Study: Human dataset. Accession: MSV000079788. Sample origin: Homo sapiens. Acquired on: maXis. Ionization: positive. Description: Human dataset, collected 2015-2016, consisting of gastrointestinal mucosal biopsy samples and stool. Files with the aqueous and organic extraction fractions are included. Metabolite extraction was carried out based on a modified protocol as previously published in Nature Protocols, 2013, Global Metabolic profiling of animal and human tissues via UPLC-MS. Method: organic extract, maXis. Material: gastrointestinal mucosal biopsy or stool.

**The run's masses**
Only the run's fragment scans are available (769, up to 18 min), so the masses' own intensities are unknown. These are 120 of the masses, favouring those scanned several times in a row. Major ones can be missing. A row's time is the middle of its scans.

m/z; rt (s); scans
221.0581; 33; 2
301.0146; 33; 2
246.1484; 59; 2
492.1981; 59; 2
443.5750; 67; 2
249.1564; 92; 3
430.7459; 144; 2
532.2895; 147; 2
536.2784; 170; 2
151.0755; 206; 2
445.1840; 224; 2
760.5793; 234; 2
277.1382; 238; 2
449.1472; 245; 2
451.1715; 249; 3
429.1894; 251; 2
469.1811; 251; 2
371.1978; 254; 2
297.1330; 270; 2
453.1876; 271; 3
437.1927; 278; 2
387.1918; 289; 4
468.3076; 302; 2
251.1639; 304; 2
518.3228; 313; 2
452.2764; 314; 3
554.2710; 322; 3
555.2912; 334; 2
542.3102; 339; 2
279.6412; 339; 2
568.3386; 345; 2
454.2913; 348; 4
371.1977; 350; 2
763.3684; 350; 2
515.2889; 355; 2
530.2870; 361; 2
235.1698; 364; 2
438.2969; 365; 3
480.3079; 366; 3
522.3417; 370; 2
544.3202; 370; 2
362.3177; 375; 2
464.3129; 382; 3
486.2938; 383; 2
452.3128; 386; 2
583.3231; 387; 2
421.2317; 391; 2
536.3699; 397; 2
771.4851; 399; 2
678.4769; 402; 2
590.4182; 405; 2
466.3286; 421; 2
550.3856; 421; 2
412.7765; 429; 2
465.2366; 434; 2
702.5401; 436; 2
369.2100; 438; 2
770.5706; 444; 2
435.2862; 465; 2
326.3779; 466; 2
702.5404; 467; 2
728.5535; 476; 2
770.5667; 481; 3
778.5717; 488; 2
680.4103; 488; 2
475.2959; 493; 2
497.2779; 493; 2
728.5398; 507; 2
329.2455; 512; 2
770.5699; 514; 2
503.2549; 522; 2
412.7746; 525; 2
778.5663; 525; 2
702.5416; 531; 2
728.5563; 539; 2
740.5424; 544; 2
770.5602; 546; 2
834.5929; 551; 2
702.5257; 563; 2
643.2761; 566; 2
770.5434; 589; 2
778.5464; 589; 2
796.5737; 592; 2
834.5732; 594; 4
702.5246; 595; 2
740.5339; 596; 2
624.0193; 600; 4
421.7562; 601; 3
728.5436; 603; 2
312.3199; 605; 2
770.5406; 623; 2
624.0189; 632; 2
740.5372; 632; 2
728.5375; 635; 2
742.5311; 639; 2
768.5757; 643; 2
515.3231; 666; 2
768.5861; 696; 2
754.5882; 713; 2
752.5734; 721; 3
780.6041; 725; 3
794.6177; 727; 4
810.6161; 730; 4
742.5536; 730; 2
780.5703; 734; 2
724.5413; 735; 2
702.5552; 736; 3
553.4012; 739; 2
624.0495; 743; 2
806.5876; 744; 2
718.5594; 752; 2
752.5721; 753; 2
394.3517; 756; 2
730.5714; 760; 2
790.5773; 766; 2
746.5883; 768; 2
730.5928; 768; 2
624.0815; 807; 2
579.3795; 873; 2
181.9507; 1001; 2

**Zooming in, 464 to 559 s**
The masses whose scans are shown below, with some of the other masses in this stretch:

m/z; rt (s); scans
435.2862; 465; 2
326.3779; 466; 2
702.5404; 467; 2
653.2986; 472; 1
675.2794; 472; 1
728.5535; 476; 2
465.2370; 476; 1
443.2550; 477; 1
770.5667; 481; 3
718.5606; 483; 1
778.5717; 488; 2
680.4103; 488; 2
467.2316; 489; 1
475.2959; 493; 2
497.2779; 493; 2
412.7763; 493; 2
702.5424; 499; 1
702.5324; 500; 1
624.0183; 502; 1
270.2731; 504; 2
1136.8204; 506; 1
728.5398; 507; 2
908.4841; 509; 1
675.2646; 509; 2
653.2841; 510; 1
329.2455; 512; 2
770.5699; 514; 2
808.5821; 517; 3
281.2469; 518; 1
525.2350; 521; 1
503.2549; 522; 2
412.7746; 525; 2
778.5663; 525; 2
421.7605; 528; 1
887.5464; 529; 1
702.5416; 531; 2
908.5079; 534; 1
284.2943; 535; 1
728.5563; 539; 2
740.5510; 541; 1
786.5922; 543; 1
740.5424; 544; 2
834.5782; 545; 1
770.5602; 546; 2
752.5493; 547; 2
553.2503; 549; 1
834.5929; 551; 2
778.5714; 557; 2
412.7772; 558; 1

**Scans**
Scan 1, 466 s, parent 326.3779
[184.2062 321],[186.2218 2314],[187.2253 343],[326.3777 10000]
[M]+ of C22H48N: Didecyl-dimethylammonium, CCCCCCCCCC[N+](C)(C)CCCCCCCCCC, or an isomer much like it. (p = 0.95). Likely class: Organonitrogen compounds.
Assigned peaks: 184.2062 C12H26N+; 186.2218 C12H28N+; 326.3777 C22H48N+ precursor
Possible structures for C22H48N [M]+ (probability): Didecyl-dimethylammonium, CCCCCCCCCC[N+](C)(C)CCCCCCCCCC: 48%; other: 52%

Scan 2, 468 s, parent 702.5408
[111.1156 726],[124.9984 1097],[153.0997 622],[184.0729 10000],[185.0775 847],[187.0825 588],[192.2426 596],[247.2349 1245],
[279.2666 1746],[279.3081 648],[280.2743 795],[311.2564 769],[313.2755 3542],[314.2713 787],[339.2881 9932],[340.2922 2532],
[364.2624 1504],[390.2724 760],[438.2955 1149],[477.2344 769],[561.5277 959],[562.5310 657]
The ion is C39H77NO7P+. (p = 1.00). Likely class: Glycerophospholipids.
Assigned peaks: 111.1156 C8H15+; 124.9984 C2H6O4P+; 279.2666 C19H35O+; 311.2564 C19H35O3+; 339.2881 C21H39O3+; 390.2724 C20H41NO4P+; 438.2955 C21H45NO6P+; 562.5310 C33H73NO3P+

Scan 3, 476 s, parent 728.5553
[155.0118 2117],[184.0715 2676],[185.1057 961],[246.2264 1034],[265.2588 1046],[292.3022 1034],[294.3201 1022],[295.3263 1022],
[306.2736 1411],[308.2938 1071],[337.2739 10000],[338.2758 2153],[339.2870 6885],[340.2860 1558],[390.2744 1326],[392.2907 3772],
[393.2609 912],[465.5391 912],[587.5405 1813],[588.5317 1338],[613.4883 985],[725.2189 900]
The ion is C41H79NO7P+. (p = 0.98). Likely class: Glycerophospholipids.
Assigned peaks: 308.2938 C20H38NO+; 337.2739 C21H37O3+; 339.2870 C21H39O3+; 340.2860 C20H38NO3+; 390.2744 C20H41NO4P+; 465.5391 C33H69+; 587.5405 C39H71O3+; 588.5317 C38H70NO3+

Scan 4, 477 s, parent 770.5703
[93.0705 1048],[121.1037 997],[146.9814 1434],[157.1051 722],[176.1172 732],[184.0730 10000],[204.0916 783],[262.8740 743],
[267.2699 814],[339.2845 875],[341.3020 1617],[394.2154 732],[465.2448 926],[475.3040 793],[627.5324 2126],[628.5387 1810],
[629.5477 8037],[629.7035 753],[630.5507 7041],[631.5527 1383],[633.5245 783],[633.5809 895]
The ion is C43H81NO8P+. (p = 0.98). Likely class: Glycerophospholipids.
Assigned peaks: 93.0705 C7H9+; 341.3020 C21H41O3+; 627.5324 C41H71O4+; 628.5387 C37H75NO4P+; 629.5477 C41H73O4+; 633.5809 C41H77O4+

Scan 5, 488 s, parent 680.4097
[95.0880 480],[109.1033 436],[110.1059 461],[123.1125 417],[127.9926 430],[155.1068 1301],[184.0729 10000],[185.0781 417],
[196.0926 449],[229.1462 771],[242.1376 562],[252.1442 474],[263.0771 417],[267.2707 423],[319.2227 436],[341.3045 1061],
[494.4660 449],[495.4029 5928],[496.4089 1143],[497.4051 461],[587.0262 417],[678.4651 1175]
Tentatively the lipid PS 27:1;O (C33H62NO11P, [M+H]+). (p = 0.63).
Assigned peaks: 155.1068 C9H15O2+; 242.1376 C12H20NO4+; 252.1442 C10H22NO6+; 263.0771 C10H15O8+; 341.3045 C21H41O3+; 495.4029 C30H55O5+

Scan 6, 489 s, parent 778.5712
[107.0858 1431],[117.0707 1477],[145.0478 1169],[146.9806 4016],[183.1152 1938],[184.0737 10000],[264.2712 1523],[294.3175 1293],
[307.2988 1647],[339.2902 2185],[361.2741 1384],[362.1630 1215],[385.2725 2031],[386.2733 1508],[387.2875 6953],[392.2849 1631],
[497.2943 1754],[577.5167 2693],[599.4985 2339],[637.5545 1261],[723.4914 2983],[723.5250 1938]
Best ion formula, uncertain: C45H81NO7P+. (p = 0.85). Likely class: Glycerophospholipids.
Assigned peaks: 107.0858 C8H11+; 117.0707 C9H9+; 145.0478 C6H9O4+; 307.2988 C21H39O+; 339.2902 C21H39O3+; 361.2741 C23H37O3+; 387.2875 C25H39O3+; 577.5167 C37H69O4+; 637.5545 C43H73O3+; 723.5250 C42H76O7P+ (loss of C3H5N)

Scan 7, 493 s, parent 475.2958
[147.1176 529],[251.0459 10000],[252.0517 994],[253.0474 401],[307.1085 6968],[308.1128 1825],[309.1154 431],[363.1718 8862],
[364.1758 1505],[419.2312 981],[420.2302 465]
C28H44O4P+; most likely C28H43O4P as [M+H]+. No structure assigned. (p = 0.96). Likely class: Organic phosphoric acids and derivatives.
Assigned peaks: 147.1176 C11H15+; 251.0459 C12H12O4P+; 307.1085 C16H20O4P+; 363.1718 C20H28O4P+; 419.2312 C24H36O4P+ (loss of C4H8)
Possible structures for C28H43O4P [M+H]+ (probability): bis(2,4-ditert-butylphenyl) hydrogen phosphate, CC(C)(C)c1ccc(OP(=O)(O)Oc2ccc(C(C)(C)C)cc2C(C)(C)C)c(C(C)(C)C)c1: 60%; other: 40%

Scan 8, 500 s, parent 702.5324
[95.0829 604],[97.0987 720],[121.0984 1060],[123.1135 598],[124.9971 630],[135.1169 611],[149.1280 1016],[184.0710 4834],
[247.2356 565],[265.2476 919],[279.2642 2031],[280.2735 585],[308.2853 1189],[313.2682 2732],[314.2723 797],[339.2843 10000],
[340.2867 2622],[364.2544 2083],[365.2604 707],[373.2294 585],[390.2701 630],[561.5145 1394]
Mass differences fit C2H8NO4P to 561.5145. By mass alone: 135.1169 C10H15+. No formula scored well. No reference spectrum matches.

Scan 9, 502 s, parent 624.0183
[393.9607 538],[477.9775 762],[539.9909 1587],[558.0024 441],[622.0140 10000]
Likely inorganic or metal-containing ion. (p = 0.80)

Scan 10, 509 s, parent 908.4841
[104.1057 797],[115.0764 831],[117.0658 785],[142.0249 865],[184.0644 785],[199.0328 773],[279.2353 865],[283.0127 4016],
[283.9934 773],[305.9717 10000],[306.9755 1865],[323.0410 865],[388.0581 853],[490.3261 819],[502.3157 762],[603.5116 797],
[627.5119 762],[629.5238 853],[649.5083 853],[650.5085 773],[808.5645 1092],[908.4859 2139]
By mass alone: 115.0764 C6H11O2+, 104.1057 C5H14NO+. No formula scored well. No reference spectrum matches.

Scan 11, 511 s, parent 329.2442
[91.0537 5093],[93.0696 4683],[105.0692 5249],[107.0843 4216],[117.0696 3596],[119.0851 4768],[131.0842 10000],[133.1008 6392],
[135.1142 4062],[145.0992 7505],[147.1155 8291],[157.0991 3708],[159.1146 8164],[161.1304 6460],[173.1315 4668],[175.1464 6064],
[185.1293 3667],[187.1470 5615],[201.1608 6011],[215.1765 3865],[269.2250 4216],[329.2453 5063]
The ion is C22H33O2+. This scan alone may not settle the call. (p = 0.98).
Assigned peaks: 91.0537 C7H7+; 93.0696 C7H9+; 105.0692 C8H9+; 107.0843 C8H11+; 117.0696 C9H9+; 119.0851 C9H11+; 131.0842 C10H11+; 133.1008 C10H13+; 147.1155 C11H15+; 173.1315 C13H17+; 175.1464 C13H19+; 187.1470 C14H19+; 269.2250 C20H29+ (loss of C2H4O2); 329.2453 C22H33O2+ precursor

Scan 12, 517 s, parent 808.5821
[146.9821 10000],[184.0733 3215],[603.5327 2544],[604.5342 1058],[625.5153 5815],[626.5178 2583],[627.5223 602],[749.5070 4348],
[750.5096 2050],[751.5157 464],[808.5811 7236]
The ion is C44H84NNaO8P+. (p = 0.95). Likely class: Glycerophospholipids.
Assigned peaks: 146.9821 C2H5NaO4P+; 749.5070 C41H75NaO8P+ (loss of C3H9N); 808.5811 C44H84NNaO8P+ precursor

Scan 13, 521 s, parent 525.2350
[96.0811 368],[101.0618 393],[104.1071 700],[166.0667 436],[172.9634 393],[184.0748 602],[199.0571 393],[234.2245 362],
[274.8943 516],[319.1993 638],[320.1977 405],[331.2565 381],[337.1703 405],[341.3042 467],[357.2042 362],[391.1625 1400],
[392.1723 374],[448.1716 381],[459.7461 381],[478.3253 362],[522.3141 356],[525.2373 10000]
By mass alone: 104.1071 C5H14NO+, 96.0811 C6H10N+. Possible markers: 104.1071 (choline). No formula scored well. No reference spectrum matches.

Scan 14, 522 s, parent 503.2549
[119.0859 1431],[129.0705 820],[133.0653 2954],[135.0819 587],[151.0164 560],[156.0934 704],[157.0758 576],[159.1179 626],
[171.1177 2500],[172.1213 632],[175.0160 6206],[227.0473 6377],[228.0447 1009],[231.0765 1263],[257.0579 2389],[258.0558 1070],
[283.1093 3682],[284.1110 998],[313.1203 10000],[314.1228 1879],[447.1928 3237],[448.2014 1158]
Best ion formula, uncertain: C28H40O6P+. (p = 0.52).
Assigned peaks: 119.0859 C9H11+; 129.0705 C10H9+; 133.0653 C9H9O+; 171.1177 C13H15+; 231.0765 C10H16O4P+; 283.1093 C14H20O4P+; 313.1203 C15H22O5P+; 447.1928 C24H32O6P+ (loss of C4H8)

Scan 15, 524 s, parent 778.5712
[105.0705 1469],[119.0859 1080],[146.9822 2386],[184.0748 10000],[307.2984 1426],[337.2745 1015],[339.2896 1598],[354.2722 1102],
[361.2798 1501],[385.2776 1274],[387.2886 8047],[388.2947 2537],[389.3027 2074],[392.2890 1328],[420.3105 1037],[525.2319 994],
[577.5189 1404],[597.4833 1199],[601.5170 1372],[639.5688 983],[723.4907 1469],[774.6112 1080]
Best ion formula, uncertain: C45H81NO7P+. (p = 0.89). Likely class: Glycerophospholipids.
Assigned peaks: 105.0705 C8H9+; 119.0859 C9H11+; 307.2984 C21H39O+; 337.2745 C21H37O3+; 339.2896 C21H39O3+; 387.2886 C25H39O3+; 389.3027 C25H41O3+; 392.2890 C20H43NO4P+; 420.3105 C25H42NO4+; 577.5189 C37H69O4+; 601.5170 C39H69O4+; 639.5688 C43H75O3+

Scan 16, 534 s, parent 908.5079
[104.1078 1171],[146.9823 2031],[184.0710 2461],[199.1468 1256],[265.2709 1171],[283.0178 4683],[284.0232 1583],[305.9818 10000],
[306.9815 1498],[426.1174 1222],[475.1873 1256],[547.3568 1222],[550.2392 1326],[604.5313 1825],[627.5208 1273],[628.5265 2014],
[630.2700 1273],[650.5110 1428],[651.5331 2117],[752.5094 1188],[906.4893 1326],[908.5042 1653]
By mass alone: 104.1078 C5H14NO+. No formula scored well. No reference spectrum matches.

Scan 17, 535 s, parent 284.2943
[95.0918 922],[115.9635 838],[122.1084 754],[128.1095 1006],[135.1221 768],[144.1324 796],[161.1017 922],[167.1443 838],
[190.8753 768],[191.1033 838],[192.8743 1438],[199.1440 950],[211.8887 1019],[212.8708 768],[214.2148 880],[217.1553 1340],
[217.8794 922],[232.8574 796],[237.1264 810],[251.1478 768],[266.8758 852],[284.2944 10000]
Best ion formula, uncertain: C18H38NO+.

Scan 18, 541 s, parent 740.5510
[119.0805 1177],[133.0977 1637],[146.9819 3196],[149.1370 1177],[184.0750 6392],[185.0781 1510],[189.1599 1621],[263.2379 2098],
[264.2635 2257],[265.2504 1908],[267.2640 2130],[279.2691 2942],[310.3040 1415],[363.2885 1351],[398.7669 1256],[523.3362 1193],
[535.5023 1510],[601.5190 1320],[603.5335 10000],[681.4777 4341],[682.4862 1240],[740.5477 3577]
Best ion formula, uncertain: C40H80NNaO7P+. This ion alone may not settle the call. (p = 0.54).
Assigned peaks: 146.9819 C2H5NaO4P+; 263.2379 C18H31O+; 264.2635 C16H35NNa+; 279.2691 C19H35O+; 681.4777 C37H71NaO7P+ (loss of C3H9N); 740.5477 C40H80NNaO7P+ precursor

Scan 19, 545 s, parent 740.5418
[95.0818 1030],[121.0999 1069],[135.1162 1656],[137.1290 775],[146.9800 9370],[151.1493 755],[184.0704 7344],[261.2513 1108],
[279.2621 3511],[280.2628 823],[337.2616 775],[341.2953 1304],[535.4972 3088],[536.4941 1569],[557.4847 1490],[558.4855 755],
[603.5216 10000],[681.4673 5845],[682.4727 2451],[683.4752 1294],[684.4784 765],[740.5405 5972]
Mass differences fit C3H9N to 681.4673. By mass alone: 135.1162 C10H15+. No formula scored well. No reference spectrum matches.

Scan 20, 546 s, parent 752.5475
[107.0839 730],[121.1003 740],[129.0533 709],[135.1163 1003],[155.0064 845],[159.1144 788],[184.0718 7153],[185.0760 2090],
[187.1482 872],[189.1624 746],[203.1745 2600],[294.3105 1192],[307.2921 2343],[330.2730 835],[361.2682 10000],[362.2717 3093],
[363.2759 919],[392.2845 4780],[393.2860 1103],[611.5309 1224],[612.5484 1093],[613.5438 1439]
Mass differences fit C2H8NO4P to 611.5309. By mass alone: 135.1163 C10H15+. No formula scored well. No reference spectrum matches.

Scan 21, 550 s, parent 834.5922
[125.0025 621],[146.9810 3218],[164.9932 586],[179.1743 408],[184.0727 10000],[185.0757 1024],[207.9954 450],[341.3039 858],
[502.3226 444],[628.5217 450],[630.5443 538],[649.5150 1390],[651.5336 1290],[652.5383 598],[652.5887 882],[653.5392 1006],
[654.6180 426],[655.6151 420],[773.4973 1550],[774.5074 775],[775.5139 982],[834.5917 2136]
Tentatively the lipid PC 40:6 (C48H84NO8P, [M+H]+). (p = 0.66).
Assigned peaks: 164.9932 C4H6O5P+; 341.3039 C21H41O3+; 630.5443 C40H72NO4+; 654.6180 C44H80NO2+; 834.5917 C48H85NO8P+ precursor

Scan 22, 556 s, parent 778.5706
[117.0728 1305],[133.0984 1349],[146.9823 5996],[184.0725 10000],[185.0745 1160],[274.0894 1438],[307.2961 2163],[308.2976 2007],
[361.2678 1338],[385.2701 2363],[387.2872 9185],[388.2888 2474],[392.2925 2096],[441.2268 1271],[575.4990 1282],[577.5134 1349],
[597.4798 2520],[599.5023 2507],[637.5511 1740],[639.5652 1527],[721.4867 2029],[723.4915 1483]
Mass differences fit C2H8NO4P to 637.5511. No formula scored well. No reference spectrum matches.

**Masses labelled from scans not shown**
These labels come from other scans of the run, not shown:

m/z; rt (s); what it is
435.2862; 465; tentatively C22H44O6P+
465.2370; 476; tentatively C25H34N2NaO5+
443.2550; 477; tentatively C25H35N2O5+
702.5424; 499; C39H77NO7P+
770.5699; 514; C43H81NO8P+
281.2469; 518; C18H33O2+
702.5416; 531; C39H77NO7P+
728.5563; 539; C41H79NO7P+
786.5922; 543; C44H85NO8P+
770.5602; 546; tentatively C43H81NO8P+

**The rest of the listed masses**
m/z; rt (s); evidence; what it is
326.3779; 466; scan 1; Didecyl-dimethylammonium or an isomer, C22H48N [M]+, usually a lab contaminant
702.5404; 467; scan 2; C39H77NO7P+
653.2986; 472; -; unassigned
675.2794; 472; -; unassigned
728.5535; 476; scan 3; C41H79NO7P+
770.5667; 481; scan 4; C43H81NO8P+
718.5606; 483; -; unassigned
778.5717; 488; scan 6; tentatively C45H81NO7P+
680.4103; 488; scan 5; tentatively PS 27:1;O, C33H62NO11P [M+H]+
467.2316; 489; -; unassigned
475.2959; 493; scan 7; probably C28H43O4P [M+H]+
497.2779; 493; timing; probably [M+Na]+ of the molecule that gives 475.2959 (C28H43O4P)
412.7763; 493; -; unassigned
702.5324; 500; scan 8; unassigned
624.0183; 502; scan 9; probably an inorganic or metal-containing ion
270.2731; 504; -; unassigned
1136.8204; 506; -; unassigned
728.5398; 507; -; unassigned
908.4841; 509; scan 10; unassigned
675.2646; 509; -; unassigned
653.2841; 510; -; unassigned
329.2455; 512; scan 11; probably C22H33O2+
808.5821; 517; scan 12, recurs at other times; C44H84NNaO8P+ (perhaps background, or a peak's tail)
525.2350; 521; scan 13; unassigned
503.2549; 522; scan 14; tentatively C28H40O6P+
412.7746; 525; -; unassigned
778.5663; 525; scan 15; tentatively C45H81NO7P+
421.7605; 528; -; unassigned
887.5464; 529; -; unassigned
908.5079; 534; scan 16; unassigned
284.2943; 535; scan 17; tentatively C18H38NO+
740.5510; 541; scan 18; tentatively C40H80NNaO7P+
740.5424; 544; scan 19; unassigned
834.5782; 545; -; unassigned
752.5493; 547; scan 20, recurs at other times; unassigned (perhaps background, or a peak's tail)
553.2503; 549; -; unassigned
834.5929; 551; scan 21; tentatively PC 40:6, C48H84NO8P [M+H]+
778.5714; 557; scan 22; unassigned
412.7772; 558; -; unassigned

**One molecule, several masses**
- At 493 s, 2 masses probably come from one molecule, C28H43O4P: 475.2959 [M+H]+ and 497.2779 [M+Na]+.